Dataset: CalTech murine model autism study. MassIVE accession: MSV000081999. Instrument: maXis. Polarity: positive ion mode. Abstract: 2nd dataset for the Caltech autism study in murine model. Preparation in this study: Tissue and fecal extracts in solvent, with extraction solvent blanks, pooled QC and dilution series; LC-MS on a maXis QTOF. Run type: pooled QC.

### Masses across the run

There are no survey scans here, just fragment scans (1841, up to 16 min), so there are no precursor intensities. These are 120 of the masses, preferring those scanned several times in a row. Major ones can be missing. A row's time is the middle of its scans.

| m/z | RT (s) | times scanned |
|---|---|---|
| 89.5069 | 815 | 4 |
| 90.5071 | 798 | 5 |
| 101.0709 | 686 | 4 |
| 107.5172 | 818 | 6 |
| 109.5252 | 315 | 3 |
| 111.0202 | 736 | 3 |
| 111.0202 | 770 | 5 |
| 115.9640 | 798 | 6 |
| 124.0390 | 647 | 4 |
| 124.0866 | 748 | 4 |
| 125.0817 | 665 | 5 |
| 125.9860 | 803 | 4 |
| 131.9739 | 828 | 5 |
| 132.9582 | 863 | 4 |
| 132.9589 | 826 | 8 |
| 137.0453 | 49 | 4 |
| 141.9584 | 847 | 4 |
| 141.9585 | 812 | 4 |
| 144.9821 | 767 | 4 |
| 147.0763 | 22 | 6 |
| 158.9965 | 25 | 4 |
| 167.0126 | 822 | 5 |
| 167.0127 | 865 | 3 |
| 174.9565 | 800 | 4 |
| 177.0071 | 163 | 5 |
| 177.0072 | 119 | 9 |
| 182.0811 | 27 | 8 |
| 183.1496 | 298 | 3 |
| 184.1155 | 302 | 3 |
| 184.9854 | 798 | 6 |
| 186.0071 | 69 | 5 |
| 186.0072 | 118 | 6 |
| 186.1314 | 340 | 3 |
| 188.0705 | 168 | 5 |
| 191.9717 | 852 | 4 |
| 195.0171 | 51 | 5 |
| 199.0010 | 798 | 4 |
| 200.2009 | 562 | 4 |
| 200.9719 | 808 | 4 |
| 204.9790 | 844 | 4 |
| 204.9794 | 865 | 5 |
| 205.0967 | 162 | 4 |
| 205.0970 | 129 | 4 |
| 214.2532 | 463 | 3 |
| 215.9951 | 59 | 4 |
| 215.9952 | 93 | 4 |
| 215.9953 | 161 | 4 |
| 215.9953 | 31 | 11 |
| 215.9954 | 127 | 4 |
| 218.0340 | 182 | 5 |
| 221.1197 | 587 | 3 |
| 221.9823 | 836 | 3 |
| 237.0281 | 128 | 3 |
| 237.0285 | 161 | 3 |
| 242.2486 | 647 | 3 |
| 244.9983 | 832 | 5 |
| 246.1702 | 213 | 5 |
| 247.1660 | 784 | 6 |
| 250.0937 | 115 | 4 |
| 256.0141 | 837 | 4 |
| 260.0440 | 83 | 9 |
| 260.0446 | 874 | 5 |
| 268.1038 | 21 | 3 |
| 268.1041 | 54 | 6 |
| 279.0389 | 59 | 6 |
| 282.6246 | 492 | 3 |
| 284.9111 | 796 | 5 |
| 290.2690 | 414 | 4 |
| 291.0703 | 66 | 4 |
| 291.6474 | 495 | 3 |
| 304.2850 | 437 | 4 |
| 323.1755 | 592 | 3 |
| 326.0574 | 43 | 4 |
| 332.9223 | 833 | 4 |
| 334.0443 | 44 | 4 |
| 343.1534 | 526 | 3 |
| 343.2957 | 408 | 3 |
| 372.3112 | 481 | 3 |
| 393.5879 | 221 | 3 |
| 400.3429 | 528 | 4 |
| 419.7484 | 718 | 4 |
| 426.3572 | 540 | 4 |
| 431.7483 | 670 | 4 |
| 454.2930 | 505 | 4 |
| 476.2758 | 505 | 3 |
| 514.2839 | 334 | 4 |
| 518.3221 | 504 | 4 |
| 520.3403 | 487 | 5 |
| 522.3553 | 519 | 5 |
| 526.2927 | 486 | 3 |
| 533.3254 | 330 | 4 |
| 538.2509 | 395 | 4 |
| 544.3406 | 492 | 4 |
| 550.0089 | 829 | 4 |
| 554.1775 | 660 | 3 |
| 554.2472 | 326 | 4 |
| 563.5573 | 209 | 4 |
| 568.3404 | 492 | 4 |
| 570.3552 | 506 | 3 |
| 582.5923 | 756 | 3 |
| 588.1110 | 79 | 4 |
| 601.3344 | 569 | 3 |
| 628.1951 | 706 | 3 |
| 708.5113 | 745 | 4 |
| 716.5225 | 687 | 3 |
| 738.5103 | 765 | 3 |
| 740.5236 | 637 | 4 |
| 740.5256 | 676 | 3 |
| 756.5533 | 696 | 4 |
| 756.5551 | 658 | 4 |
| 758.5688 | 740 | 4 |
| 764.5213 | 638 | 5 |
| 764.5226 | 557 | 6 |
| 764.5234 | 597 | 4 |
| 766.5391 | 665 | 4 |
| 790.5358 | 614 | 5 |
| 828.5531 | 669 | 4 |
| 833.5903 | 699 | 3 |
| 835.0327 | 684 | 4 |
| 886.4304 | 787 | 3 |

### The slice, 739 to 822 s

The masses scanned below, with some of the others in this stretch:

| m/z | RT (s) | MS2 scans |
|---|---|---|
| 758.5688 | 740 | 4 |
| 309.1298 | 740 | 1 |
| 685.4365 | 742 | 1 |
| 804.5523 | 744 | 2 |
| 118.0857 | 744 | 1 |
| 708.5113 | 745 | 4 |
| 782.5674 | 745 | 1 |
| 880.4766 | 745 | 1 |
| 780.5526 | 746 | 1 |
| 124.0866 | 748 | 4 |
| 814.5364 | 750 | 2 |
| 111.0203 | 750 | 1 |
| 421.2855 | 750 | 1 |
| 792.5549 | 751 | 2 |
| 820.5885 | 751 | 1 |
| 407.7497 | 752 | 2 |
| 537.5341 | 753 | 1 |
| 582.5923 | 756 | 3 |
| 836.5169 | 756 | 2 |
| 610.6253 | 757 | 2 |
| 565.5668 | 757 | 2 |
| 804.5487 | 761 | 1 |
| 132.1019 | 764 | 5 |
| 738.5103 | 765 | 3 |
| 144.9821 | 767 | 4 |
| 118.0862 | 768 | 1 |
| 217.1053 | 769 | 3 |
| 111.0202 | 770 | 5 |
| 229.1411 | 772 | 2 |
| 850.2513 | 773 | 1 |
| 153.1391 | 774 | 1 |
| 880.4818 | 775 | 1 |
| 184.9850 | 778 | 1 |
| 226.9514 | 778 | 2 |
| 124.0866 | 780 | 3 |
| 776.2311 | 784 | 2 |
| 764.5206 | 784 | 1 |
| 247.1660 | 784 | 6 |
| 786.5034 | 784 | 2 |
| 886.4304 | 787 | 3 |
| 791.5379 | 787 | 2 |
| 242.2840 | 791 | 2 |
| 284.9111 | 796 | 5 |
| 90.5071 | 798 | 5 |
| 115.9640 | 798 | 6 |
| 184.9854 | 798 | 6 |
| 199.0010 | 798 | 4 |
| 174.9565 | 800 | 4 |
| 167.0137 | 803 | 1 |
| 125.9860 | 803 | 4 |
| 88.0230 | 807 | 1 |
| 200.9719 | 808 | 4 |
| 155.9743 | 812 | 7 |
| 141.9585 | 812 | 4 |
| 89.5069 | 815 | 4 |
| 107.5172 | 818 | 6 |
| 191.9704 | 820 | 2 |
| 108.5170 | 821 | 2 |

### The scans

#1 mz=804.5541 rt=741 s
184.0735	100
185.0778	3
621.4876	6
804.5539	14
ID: Lipid PC 38:7 (C46H78NO8P, [M+H]+); chains and positions are not fixed. Estimated probability 0.94.
Peak assignments:
  184.0735 C5H15NO4P+
  804.5539 C46H79NO8P+ (precursor)

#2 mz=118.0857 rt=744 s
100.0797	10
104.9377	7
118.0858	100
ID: Composition C5H12NO2+; not identified further.

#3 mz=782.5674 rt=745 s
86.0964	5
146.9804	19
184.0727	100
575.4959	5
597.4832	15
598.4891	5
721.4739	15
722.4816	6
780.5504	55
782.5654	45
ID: Ion formula probably C44H81NO8P+. Estimated probability 0.70. Class: Glycerophospholipids.
Peak assignments:
  86.0964 C5H12N+
  184.0727 C5H15NO4P+
  782.5654 C44H81NO8P+ (precursor)

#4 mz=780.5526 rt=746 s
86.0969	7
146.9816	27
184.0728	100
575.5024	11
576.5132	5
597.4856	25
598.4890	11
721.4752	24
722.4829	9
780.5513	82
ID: Ion formula probably C42H80NNaO8P+. Estimated probability 0.62. Class: Glycerophospholipids.
Peak assignments:
  86.0969 C5H12N+
  146.9816 C2H5NaO4P+
  721.4752 C39H71NaO8P+ loss of C3H9N
  780.5513 C42H80NNaO8P+ (precursor)

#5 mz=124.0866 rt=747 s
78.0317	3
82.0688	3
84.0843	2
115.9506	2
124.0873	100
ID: Likely formula C6H9N3 ([M+H]+, ion C6H10N3+).

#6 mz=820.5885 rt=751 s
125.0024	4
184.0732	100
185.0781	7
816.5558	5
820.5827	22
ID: Composition C47H83NO8P+; not identified further. Estimated probability 0.95. Class: Glycerophospholipids. A better scan would help confirm this.
Peak assignments:
  184.0732 C5H15NO4P+
  820.5827 C47H83NO8P+ (precursor)

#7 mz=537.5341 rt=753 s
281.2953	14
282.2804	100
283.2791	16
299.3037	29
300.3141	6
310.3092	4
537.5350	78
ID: Tentatively N-[2-(hexadecanoylamino)ethyl]hexadecanamide, CCCCCCCCCCCCCCCC(=O)NCCNC(=O)CCCCCCCCCCCCCCC or a related isomer (C34H68N2O2, [M+H]+). Estimated probability 0.50. Class: Fatty Acyls.
Candidates for C34H68N2O2 [M+H]+, with the chance of each:
  48% N-[2-(hexadecanoylamino)ethyl]hexadecanamide, CCCCCCCCCCCCCCCC(=O)NCCNC(=O)CCCCCCCCCCCCCCC
  52% none of these
Peak assignments:
  281.2953 C18H37N2+
  282.2804 C18H36NO+
  299.3037 C18H39N2O+
  537.5350 C34H69N2O2+ (precursor)

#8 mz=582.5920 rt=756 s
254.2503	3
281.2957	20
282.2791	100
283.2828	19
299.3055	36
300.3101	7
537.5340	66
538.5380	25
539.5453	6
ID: [M+NH4]+ of C36H72N2O2; probably N-[2-(hexadecanoylamino)ethyl]octadecanamide, CCCCCCCCCCCCCCCCCC(=O)NCCNC(=O)CCCCCCCCCCCCCCC or a near isomer. Estimated probability 0.70.
Peak assignments:
  281.2957 C18H37N2+
  282.2791 C18H36NO+
  299.3055 C18H39N2O+
  537.5340 C34H69N2O2+ loss of C2H7N

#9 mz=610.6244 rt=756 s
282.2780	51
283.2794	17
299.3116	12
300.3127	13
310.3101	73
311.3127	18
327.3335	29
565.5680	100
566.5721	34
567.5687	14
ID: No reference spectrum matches. Candidate ion formulas, none certain: C38H80N3O2+, score 0.33. Mass differences fit C2H7N to 565.5680.

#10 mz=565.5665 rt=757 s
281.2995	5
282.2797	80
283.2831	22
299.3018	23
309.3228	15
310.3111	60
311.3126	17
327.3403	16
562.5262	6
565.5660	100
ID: [M+H]+ of C36H72N2O2; probably N-[2-(hexadecanoylamino)ethyl]octadecanamide, CCCCCCCCCCCCCCCCCC(=O)NCCNC(=O)CCCCCCCCCCCCCCC or a near isomer. Estimated probability 0.74. Class: Fatty Acyls. A better scan would help confirm this.
Peak assignments:
  282.2797 C18H36NO+
  310.3111 C20H40NO+
  565.5660 C36H73N2O2+ (precursor)

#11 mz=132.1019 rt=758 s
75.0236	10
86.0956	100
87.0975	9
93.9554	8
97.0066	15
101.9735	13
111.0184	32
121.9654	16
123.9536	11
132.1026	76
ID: Likely formula C6H13NO2 ([M+H]+, ion C6H14NO2+). Estimated probability 0.80. Class: Carboxylic acids and derivatives. A better scan would help confirm this.
Candidates for C6H13NO2 [M+H]+, with the chance of each:
  23% Leucine, CC(C)CC(N)C(=O)O
  5% Isoleucine, CCC(C)C(N)C(=O)O
  72% none of these
Peak assignments:
  86.0956 C5H12N+ loss of CH2O2
  132.1026 C6H14NO2+ (precursor)

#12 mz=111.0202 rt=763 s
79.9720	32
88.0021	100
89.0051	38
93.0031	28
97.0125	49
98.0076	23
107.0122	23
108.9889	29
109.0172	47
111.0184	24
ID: Ion formula probably C2H8O3P+. A better scan would help confirm this. Some main peaks are unassigned, so the spectrum may be mixed.

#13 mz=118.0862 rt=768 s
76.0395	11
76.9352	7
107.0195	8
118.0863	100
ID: Composition C5H12NO2+; not identified further.

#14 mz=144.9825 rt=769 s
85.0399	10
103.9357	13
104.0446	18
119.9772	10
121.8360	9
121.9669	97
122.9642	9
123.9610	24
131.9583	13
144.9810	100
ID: Reads as inorganic or metal-containing ion. Estimated probability 0.80.

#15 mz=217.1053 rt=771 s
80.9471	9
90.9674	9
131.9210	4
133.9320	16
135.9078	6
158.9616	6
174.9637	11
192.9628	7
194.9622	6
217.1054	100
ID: Reads as inorganic or metal-containing ion. A better scan would help confirm this. Estimated probability 0.74.

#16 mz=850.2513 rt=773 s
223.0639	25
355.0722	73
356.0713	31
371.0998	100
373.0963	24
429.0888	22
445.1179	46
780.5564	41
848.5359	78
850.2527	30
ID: Reads as siloxane background ion. A better scan would help confirm this. Estimated probability 0.93.

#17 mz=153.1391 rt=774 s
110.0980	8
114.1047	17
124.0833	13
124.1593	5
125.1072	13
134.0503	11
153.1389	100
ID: Ion formula probably C9H17N2+.

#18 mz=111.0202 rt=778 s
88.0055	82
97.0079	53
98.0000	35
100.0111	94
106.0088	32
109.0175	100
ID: Ion formula probably C2H8O3P+. A better scan would help confirm this. Some main peaks are unassigned, so the spectrum may be mixed.

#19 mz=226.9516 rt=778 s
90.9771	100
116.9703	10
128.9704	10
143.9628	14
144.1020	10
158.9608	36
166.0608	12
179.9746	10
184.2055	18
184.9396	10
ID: Reads as salt cluster ion. Estimated probability 0.97.

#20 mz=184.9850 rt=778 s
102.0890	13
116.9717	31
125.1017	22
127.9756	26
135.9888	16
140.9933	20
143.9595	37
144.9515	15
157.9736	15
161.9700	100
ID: Reads as inorganic or metal-containing ion. A better scan would help confirm this. Estimated probability 0.78.

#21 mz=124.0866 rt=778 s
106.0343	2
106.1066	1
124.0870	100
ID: Ion formula probably C6H10N3+. A better scan would help confirm this.

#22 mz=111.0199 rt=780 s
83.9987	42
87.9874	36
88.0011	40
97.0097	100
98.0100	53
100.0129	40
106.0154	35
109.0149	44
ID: Ion formula probably C2H8O3P+. A better scan would help confirm this. Some main peaks are unassigned, so the spectrum may be mixed.

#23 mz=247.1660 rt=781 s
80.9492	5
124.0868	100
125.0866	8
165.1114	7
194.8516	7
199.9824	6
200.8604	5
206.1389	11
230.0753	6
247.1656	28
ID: Ion formula probably C12H19N6+. A better scan would help confirm this. Estimated probability 0.90.
Peak assignments:
  124.0868 C6H10N3+
  206.1389 C10H16N5+ loss of C2H3N
  247.1656 C12H19N6+ (precursor)

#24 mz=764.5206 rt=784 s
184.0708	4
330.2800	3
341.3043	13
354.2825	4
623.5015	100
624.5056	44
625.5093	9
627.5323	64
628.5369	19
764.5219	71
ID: PE 38:6, C43H74NO8P, [M+H]+; phosphatidylethanolamine by its class-specific fragments.
Peak assignments:
  341.3043 C21H41O3+
  623.5015 C41H67O4+
  627.5323 C41H71O4+
  764.5219 C43H75NO8P+ (precursor)

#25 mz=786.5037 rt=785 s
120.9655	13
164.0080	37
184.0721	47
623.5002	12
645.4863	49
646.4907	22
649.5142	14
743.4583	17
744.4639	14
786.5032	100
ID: Comes out with scan 24, and together they fit one molecule, C43H74NO8P, as [M+H]+ there and [M+Na]+ here. The ion is then C43H74NNaO8P+.
Peak assignments:
  164.0080 C2H8NNaO4P+
  649.5142 C41H70NaO4+
  743.4583 C41H69NaO8P+ loss of C2H5N
  786.5032 C43H74NNaO8P+ (precursor)

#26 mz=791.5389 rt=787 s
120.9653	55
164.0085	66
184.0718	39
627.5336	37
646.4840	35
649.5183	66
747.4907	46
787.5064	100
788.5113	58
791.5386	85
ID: Ion formula probably C45H77NO8P+. What was isolated is the M+1 isotope of that ion. Estimated probability 0.70.

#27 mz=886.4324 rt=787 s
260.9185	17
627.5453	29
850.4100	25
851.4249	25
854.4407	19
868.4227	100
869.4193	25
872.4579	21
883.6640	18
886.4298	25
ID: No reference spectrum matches. No formula scored well. Mass differences fit H2O to 868.4227, 2 H2O to 850.4100.

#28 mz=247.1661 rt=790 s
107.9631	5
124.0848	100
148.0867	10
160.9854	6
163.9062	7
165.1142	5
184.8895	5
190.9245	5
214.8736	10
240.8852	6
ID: Ion formula probably C12H19N6+. A better scan would help confirm this. Some main peaks are unassigned, so the spectrum may be mixed.

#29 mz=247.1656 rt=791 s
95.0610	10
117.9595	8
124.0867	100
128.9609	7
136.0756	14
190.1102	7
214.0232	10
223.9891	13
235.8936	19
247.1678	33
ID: Ion formula probably C12H19N6+. A better scan would help confirm this. Estimated probability 0.90.
Peak assignments:
  95.0610 C5H7N2+
  124.0867 C6H10N3+
  247.1678 C12H19N6+ (precursor)

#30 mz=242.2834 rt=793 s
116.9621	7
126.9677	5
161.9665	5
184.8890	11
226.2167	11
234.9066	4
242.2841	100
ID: Ion formula probably C16H36N+.

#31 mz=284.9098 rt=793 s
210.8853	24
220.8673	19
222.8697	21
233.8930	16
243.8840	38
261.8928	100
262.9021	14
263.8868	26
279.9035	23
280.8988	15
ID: Reads as inorganic or metal-containing ion. A better scan would help confirm this. Estimated probability 0.71.

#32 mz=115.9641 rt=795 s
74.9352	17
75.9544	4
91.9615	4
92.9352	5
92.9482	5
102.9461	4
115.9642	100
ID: Reads as inorganic or metal-containing ion. A better scan would help confirm this. Estimated probability 0.77.

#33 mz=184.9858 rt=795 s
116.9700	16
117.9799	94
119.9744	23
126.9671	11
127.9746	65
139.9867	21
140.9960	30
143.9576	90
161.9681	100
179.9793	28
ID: Reads as inorganic or metal-containing ion. Estimated probability 0.80.

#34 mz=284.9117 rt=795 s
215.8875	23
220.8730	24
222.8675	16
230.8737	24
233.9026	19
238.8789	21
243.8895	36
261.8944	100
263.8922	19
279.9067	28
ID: Reads as inorganic or metal-containing ion. A better scan would help confirm this. Estimated probability 0.78.

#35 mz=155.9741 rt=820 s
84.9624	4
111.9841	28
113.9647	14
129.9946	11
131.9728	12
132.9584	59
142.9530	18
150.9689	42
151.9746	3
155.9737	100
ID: Reads as inorganic or metal-containing ion. Estimated probability 0.80.

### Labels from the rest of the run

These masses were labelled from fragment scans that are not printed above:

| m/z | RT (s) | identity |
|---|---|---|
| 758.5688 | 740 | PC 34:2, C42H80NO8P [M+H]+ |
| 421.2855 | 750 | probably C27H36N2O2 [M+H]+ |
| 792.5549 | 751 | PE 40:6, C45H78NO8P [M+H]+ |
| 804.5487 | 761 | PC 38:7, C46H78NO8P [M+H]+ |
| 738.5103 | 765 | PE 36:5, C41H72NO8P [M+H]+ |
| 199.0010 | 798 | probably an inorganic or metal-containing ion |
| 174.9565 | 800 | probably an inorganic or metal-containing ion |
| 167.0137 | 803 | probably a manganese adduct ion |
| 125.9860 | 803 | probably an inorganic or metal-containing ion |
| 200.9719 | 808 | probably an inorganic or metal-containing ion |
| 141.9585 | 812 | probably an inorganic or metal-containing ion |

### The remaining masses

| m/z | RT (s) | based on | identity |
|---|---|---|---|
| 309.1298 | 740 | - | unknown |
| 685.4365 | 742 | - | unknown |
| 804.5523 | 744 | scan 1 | PC 38:7, C46H78NO8P [M+H]+ |
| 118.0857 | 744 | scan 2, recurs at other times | probably C5H12NO2+ (perhaps background, or a peak's tail) |
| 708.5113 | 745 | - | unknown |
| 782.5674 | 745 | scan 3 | tentatively C44H81NO8P+ |
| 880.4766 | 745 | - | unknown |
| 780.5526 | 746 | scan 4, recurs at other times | tentatively C42H80NNaO8P+ (perhaps background, or a peak's tail) |
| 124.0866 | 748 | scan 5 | probably C6H9N3 [M+H]+ |
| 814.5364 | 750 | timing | probably [M+Na]+ of the molecule that gives 792.5549 (PE 40:6) |
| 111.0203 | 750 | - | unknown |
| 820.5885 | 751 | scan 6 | probably C47H83NO8P+ |
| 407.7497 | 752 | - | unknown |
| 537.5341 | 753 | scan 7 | tentatively N-[2-(hexadecanoylamino)ethyl]hexadecanamide or an isomer, C34H68N2O2 [M+H]+, usually a lab contaminant |
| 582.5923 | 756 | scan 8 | likely N-[2-(hexadecanoylamino)ethyl]octadecanamide or an isomer, C36H72N2O2 [M+NH4]+, usually a lab contaminant |
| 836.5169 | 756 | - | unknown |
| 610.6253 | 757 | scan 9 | unknown |
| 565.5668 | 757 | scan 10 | likely N-[2-(hexadecanoylamino)ethyl]octadecanamide or an isomer, C36H72N2O2 [M+H]+, usually a lab contaminant |
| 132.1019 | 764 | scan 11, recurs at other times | probably C6H13NO2 [M+H]+ (perhaps background, or a peak's tail) |
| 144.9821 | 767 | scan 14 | probably an inorganic or metal-containing ion |
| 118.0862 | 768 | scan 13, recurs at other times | probably C5H12NO2+ (perhaps background, or a peak's tail) |
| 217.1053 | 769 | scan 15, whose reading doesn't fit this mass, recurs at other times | unknown (perhaps background, or a peak's tail) |
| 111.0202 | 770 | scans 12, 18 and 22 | tentatively C2H8O3P+ (the spectrum may be mixed) |
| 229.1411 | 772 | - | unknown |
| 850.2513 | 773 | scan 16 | probably a siloxane background ion |
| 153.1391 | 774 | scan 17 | tentatively C9H17N2+ |
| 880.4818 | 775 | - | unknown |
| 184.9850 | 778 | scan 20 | probably an inorganic or metal-containing ion |
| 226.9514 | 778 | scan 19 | probably a salt cluster ion |
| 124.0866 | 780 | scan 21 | tentatively C6H10N3+ |
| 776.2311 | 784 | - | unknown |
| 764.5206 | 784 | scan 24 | PE 38:6, C43H74NO8P [M+H]+ |
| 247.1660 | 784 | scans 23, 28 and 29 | tentatively C12H19N6+ |
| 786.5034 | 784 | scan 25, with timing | probably [M+Na]+ of the molecule that gives 764.5206 (PE 38:6) |
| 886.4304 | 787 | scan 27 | unknown |
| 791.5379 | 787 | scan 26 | perhaps an isotope peak of C45H77NO8P+ |
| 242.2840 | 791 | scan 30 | tentatively C16H36N+ |
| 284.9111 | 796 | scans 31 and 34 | probably an inorganic or metal-containing ion |
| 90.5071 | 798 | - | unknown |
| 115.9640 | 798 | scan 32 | probably an inorganic or metal-containing ion |
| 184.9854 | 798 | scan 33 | probably an inorganic or metal-containing ion |
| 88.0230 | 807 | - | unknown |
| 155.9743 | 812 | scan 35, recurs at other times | probably an inorganic or metal-containing ion (perhaps background, or a peak's tail) |
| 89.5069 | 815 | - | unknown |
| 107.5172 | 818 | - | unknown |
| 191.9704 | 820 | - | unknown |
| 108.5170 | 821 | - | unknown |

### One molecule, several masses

- At 751 s, 2 masses probably come from one molecule, PE 40:6 (C45H78NO8P): 792.5549 [M+H]+ and 814.5364 [M+Na]+.
- At 784 s, 2 masses probably come from one molecule, PE 38:6 (C43H74NO8P): 764.5206 [M+H]+ and 786.5034 [M+Na]+.